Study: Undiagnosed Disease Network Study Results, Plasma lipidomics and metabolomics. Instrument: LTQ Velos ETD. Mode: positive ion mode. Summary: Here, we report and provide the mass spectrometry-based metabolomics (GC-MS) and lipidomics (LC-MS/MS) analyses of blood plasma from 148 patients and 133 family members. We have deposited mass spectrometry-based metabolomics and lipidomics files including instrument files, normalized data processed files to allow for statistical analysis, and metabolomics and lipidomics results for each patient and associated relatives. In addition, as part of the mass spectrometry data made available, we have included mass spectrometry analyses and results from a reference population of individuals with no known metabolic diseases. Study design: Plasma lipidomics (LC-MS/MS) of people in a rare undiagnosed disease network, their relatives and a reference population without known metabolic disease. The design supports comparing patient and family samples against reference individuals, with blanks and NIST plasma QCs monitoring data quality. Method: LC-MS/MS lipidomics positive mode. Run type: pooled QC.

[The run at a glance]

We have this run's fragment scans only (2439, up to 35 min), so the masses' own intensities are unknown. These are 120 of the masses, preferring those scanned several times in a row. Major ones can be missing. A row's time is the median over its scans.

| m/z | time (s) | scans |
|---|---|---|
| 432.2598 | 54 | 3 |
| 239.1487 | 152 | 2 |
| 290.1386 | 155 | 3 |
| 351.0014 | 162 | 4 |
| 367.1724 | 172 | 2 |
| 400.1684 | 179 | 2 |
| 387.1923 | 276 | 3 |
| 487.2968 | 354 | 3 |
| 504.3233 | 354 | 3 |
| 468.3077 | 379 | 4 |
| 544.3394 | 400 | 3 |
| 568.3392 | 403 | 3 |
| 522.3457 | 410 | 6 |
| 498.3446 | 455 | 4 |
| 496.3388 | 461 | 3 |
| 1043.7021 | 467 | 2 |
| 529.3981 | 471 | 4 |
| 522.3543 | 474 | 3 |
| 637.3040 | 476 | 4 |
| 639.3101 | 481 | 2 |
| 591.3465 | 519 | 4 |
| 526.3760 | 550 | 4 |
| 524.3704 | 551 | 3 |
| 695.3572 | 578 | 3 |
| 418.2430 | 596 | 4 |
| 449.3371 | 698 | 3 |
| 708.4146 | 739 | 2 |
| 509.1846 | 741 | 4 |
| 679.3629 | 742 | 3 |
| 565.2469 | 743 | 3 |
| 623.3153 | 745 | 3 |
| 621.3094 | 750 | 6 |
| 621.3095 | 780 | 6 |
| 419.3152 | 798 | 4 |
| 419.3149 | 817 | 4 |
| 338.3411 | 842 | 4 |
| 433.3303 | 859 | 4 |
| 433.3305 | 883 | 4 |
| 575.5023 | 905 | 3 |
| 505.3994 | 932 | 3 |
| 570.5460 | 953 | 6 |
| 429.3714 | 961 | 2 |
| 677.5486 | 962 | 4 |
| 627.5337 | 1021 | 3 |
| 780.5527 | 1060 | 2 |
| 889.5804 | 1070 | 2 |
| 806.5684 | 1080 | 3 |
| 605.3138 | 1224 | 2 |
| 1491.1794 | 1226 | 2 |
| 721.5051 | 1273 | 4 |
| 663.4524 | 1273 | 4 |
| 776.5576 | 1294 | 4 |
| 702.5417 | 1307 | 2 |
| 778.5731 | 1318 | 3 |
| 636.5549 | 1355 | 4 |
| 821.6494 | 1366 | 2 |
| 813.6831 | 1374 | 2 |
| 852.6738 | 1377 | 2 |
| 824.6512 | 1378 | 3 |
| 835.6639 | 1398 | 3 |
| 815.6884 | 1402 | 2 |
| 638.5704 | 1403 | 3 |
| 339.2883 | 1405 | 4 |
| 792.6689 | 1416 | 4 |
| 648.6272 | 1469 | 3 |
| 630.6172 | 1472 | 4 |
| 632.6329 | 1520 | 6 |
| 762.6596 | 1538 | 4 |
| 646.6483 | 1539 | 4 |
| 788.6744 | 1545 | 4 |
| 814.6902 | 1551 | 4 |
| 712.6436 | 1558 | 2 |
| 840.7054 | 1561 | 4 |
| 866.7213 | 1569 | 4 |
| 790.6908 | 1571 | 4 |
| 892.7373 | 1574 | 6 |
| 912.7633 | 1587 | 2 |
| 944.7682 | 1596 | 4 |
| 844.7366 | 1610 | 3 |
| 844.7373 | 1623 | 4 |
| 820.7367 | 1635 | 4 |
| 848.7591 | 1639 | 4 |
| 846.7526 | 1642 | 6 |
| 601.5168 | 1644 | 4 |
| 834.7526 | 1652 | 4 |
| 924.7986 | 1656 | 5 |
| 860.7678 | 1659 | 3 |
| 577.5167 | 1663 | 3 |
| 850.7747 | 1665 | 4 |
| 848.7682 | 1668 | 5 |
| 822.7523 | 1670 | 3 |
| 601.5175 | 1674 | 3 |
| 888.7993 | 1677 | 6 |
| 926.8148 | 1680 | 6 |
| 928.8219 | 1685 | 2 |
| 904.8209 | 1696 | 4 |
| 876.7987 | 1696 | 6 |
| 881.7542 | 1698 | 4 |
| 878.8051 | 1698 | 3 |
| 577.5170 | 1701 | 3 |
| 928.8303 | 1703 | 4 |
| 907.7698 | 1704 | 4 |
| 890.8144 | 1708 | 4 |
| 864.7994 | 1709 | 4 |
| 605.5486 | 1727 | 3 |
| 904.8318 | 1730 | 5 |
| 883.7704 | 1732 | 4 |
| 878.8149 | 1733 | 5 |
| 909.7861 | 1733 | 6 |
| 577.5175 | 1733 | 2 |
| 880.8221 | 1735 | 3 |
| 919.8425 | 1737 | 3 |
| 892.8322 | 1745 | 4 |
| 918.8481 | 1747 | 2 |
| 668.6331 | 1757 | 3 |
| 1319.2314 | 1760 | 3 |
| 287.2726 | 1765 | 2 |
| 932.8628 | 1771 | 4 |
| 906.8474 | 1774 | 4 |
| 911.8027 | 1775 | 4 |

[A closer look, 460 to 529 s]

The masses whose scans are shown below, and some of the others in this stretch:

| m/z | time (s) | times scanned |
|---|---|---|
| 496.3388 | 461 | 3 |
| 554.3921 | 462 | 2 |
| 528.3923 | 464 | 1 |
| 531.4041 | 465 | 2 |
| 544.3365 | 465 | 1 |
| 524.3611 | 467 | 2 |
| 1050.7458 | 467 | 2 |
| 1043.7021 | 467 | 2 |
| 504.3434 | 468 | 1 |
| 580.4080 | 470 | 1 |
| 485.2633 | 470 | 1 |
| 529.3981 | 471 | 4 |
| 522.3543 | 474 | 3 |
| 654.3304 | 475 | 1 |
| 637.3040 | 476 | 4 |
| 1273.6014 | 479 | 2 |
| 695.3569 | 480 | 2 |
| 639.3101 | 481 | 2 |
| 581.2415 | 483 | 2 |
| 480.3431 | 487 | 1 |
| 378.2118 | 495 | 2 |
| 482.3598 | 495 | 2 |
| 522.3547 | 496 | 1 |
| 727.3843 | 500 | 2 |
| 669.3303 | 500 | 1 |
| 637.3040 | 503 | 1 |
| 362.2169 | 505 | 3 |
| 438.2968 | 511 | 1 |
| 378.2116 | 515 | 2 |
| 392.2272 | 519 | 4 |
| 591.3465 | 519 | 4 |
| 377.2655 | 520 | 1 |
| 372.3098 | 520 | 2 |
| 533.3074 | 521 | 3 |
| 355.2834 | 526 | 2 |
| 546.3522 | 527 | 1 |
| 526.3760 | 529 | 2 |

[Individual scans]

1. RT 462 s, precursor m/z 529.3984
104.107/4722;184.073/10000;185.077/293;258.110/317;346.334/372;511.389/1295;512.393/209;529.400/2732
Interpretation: Mass differences fit H2O to 511.389. Low-mass fragments fit 104.107 C5H14NO+.

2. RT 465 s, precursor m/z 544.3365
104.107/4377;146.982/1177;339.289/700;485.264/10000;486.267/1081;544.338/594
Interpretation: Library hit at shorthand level: LPC 18:1 | C26H52NO7P | [M+Na]+.
Peak assignments:
  544.338 = C26H52NNaO7P+ precursor
  485.264 = C23H43NaO7P+
  339.289 = C21H39O3+
  146.982 = C2H5NaO4P+
  104.107 = C5H14NO+

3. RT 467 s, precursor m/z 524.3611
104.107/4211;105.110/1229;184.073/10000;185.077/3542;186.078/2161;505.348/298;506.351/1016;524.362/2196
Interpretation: The ion is C26H53NO7P+. What was isolated is the M+2 isotope of that ion. Confidence 0.96.

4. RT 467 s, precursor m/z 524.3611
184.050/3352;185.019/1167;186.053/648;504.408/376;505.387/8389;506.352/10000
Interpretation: The ion is C26H53NO7P+. What was isolated is the M+2 isotope of that ion.

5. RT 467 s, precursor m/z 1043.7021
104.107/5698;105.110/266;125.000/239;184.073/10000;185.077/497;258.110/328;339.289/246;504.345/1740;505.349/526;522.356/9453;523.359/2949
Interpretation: Appears at about the same time as scan 2, and together they fit one molecule, C26H52NO7P, as [M+Na]+ there and [2M+H]+ here. The ion is then C52H105N2O14P2+.
Peak assignments:
  184.073 = C5H15NO4P+
  104.107 = C5H14NO+

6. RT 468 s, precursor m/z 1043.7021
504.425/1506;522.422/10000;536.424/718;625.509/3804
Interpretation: Elutes with scan 2, and together they fit one molecule, C26H52NO7P, as [M+Na]+ there and [2M+H]+ here. That would make the ion C52H105N2O14P2+.

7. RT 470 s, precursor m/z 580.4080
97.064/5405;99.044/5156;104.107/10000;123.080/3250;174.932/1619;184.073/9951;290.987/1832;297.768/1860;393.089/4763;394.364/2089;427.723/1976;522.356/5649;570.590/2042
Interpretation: Tentative composition C28H59N3O7P+. A better scan would help confirm this. Confidence 0.72.
Peak assignments:
  522.356 = C26H53NO7P+
  184.073 = C5H15NO4P+
  123.080 = C8H11O+
  104.107 = C5H14NO+
  99.044 = C5H7O2+
  97.064 = C6H9O+

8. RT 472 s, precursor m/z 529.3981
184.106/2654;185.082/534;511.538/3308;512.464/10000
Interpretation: Tentative composition C32H53N2O4+. A better scan would help confirm this. Much of the strong signal is not assigned to this ion.

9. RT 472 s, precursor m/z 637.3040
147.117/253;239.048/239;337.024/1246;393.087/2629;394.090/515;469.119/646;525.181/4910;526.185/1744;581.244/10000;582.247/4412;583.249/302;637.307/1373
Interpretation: Tentative composition C33H51O8P2+. Confidence 0.58.
Peak assignments:
  637.307 = C33H51O8P2+ precursor
  581.244 = C29H43O8P2+
  525.181 = C25H35O8P2+
  469.119 = C21H27O8P2+
  393.087 = C15H23O8P2+
Candidates for C33H50O8P2 [M+H]+, with the chance of each:
  CC(C)(C)c1ccc(OP2(=O)OCC3(CO2)COP(=O)(Oc2ccc(C(C)(C)C)cc2C(C)(C)C)OC3)c(C(C)(C)C)c1: 47%
  not listed: 53%

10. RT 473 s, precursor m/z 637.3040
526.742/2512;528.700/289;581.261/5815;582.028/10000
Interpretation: Tentative composition C33H51O8P2+. This ion alone may not settle the call. Much of the strong signal is not assigned to this ion.

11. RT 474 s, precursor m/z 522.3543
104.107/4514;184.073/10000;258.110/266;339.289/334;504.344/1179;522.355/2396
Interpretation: lysophosphatidylcholine; LPC 18:1; C26H52NO7P; [M+H]+. Double-bond position and branching are not determined.
Peak assignments:
  522.355 = C26H53NO7P+ precursor
  504.344 = C26H51NO6P+
  184.073 = C5H15NO4P+
  104.107 = C5H14NO+

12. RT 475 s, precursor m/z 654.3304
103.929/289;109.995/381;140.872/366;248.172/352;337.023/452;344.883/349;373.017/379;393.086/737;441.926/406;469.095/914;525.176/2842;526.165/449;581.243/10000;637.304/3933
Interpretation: Likely formula C33H50O8P2 ([M+NH4]+, ion C33H54NO8P2+). A better scan would help confirm this. Confidence 0.75.
Peak assignments:
  637.304 = C33H51O8P2+
  581.243 = C29H43O8P2+
  393.086 = C15H23O8P2+
  337.023 = C11H15O8P2+
Candidates for C33H50O8P2 [M+NH4]+, with the chance of each:
  CC(C)(C)c1ccc(OP2(=O)OCC3(CO2)COP(=O)(Oc2ccc(C(C)(C)C)cc2C(C)(C)C)OC3)c(C(C)(C)C)c1: 28%
  not listed: 72%

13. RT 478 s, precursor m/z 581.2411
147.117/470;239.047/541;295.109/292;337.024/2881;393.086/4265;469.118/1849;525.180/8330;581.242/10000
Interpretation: Formula candidates: C23H42NaO15+, score 0.09. Mass differences fit C4H8 to 525.180. Low-mass fragments fit 147.117 C11H15+.

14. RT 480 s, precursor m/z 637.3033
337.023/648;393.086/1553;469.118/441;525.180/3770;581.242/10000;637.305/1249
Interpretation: Appears at about the same time as scan 12, and the two masses fit one molecule, C33H50O8P2, as [M+NH4]+ there and [M+H]+ here. So this ion is probably C33H51O8P2+.
Peak assignments:
  637.305 = C33H51O8P2+ precursor
  581.242 = C29H43O8P2+
  525.180 = C25H35O8P2+
  469.118 = C21H27O8P2+
  393.086 = C15H23O8P2+
  337.023 = C11H15O8P2+

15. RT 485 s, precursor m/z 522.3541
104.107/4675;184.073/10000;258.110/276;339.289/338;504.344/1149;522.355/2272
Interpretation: [M+H]+ of LPC 18:1, C26H52NO7P (rule-based lipid annotation). The chain is known only by its carbons and double bonds.
Peak assignments:
  522.355 = C26H53NO7P+ precursor
  504.344 = C26H51NO6P+
  184.073 = C5H15NO4P+
  104.107 = C5H14NO+

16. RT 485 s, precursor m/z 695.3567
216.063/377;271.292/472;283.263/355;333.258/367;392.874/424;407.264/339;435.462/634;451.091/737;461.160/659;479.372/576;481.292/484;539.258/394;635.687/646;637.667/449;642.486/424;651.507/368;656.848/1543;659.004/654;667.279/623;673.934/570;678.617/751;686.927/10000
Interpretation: Tentative composition C35H57N2O8P2+. This ion alone may not settle the call. Much of the strong signal is not assigned to this ion.

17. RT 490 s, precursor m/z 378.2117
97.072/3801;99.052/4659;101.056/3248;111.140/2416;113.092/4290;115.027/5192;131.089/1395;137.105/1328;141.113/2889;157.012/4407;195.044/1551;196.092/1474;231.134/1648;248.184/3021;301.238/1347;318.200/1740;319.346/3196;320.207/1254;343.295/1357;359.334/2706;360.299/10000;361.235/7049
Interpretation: Low-mass fragments fit 141.113 C6H13N4+.

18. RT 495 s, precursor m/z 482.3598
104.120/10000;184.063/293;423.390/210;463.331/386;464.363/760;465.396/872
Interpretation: The ion is C24H53NO6P+. A better scan would help confirm this.

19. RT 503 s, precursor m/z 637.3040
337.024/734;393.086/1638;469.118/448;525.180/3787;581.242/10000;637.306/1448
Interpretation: Formula candidates: C27H50NaO15+, score 0.40. Mass differences fit C4H8 to 581.242.

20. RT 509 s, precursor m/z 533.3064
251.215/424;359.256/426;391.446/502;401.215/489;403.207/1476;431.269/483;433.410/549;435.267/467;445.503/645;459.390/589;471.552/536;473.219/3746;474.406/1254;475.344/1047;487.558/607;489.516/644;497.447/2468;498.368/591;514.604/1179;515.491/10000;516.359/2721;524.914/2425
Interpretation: Tentative composition C28H46NaO8+. A better scan would help confirm this.

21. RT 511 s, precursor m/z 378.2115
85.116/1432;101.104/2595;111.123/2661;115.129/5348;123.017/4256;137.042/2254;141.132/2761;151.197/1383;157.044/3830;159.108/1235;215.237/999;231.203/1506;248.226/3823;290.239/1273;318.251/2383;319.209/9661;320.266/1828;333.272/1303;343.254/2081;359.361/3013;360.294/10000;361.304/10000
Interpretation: Tentative composition C17H32NO8+. A better scan would help confirm this.

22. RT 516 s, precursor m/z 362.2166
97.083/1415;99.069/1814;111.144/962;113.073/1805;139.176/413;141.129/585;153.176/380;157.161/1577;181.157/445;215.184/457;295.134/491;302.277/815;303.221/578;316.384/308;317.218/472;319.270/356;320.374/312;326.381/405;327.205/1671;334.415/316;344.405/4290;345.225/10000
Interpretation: The ion is C17H32NO7+. A better scan would help confirm this.

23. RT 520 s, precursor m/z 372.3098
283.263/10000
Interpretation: The ion is C21H42NO4+. Confidence 0.96.
Peak assignments:
  283.263 = C18H35O2+

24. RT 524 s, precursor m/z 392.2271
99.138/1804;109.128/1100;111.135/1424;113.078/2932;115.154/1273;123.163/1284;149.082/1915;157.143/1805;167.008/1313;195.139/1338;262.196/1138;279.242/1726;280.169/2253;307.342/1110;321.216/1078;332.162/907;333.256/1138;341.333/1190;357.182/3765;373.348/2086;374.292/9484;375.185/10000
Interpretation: Tentative composition C18H34NO8+. A better scan would help confirm this.

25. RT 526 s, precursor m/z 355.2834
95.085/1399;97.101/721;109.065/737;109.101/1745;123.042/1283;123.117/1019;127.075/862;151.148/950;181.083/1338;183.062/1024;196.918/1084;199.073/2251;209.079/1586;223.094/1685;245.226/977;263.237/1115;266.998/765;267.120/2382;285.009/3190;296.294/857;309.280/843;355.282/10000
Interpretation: The ion is C21H39O4+. A better scan would help confirm this.

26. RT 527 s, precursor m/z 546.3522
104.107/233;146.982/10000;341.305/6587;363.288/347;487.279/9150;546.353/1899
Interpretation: Likely the lipid LPC 18:0 (C26H54NO7P, [M+Na]+). Confidence 0.74.
Peak assignments:
  546.353 = C26H54NNaO7P+ precursor
  487.279 = C23H45NaO7P+
  341.305 = C21H41O3+
  146.982 = C2H5NaO4P+

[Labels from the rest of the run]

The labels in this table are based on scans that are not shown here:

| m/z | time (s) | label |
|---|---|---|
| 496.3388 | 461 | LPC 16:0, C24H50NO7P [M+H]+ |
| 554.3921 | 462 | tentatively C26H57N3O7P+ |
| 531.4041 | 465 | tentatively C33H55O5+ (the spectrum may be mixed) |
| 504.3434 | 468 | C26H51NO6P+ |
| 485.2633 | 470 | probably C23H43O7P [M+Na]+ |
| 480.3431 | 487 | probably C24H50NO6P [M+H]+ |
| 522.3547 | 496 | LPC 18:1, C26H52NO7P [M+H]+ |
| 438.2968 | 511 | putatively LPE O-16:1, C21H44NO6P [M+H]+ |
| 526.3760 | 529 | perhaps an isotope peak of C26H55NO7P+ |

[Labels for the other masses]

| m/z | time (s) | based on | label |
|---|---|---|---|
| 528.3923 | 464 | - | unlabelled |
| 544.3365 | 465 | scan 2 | putatively LPC 18:1, C26H52NO7P [M+Na]+ |
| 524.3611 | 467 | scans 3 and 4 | perhaps an isotope peak of C26H53NO7P+ |
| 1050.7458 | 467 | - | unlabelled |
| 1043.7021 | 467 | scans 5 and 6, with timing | probably [2M+H]+ of the molecule that gives 544.3365 (putatively LPC 18:1) |
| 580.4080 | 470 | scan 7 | tentatively C28H59N3O7P+ |
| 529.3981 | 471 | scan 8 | tentatively C32H53N2O4+ (the spectrum may be mixed) |
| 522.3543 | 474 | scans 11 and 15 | LPC 18:1, C26H52NO7P [M+H]+ |
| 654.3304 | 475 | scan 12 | probably C33H50O8P2 [M+NH4]+ |
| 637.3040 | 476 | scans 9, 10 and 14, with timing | probably [M+H]+ of the molecule that gives 654.3304 (C33H50O8P2) |
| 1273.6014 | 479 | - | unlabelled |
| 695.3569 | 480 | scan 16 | tentatively C35H57N2O8P2+ (the spectrum may be mixed) |
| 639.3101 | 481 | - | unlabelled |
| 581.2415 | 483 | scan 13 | unlabelled |
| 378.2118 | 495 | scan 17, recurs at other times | unlabelled (perhaps background, or a peak's tail) |
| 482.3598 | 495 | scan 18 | probably C24H53NO6P+ |
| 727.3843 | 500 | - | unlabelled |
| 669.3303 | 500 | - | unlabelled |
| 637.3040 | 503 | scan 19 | unlabelled |
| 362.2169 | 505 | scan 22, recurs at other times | probably C17H32NO7+ (perhaps background, or a peak's tail) |
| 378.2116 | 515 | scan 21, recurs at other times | tentatively C17H32NO8+ (perhaps background, or a peak's tail) |
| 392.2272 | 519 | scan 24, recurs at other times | tentatively C18H34NO8+ (perhaps background, or a peak's tail) |
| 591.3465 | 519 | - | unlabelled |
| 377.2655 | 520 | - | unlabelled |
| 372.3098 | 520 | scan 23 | C21H42NO4+ |
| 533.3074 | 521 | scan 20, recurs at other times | tentatively C28H46NaO8+ (perhaps background, or a peak's tail) |
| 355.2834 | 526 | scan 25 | probably C21H39O4+ |
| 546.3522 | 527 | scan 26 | likely LPC 18:0, C26H54NO7P [M+Na]+ |

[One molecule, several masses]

- At 465 s, 2 masses probably come from one molecule, putatively LPC 18:1 (C26H52NO7P): 544.3365 [M+Na]+ and 1043.7021 [2M+H]+.
- At 475 s, 2 masses probably come from one molecule, C33H50O8P2: 654.3304 [M+NH4]+ and 637.3040 [M+H]+.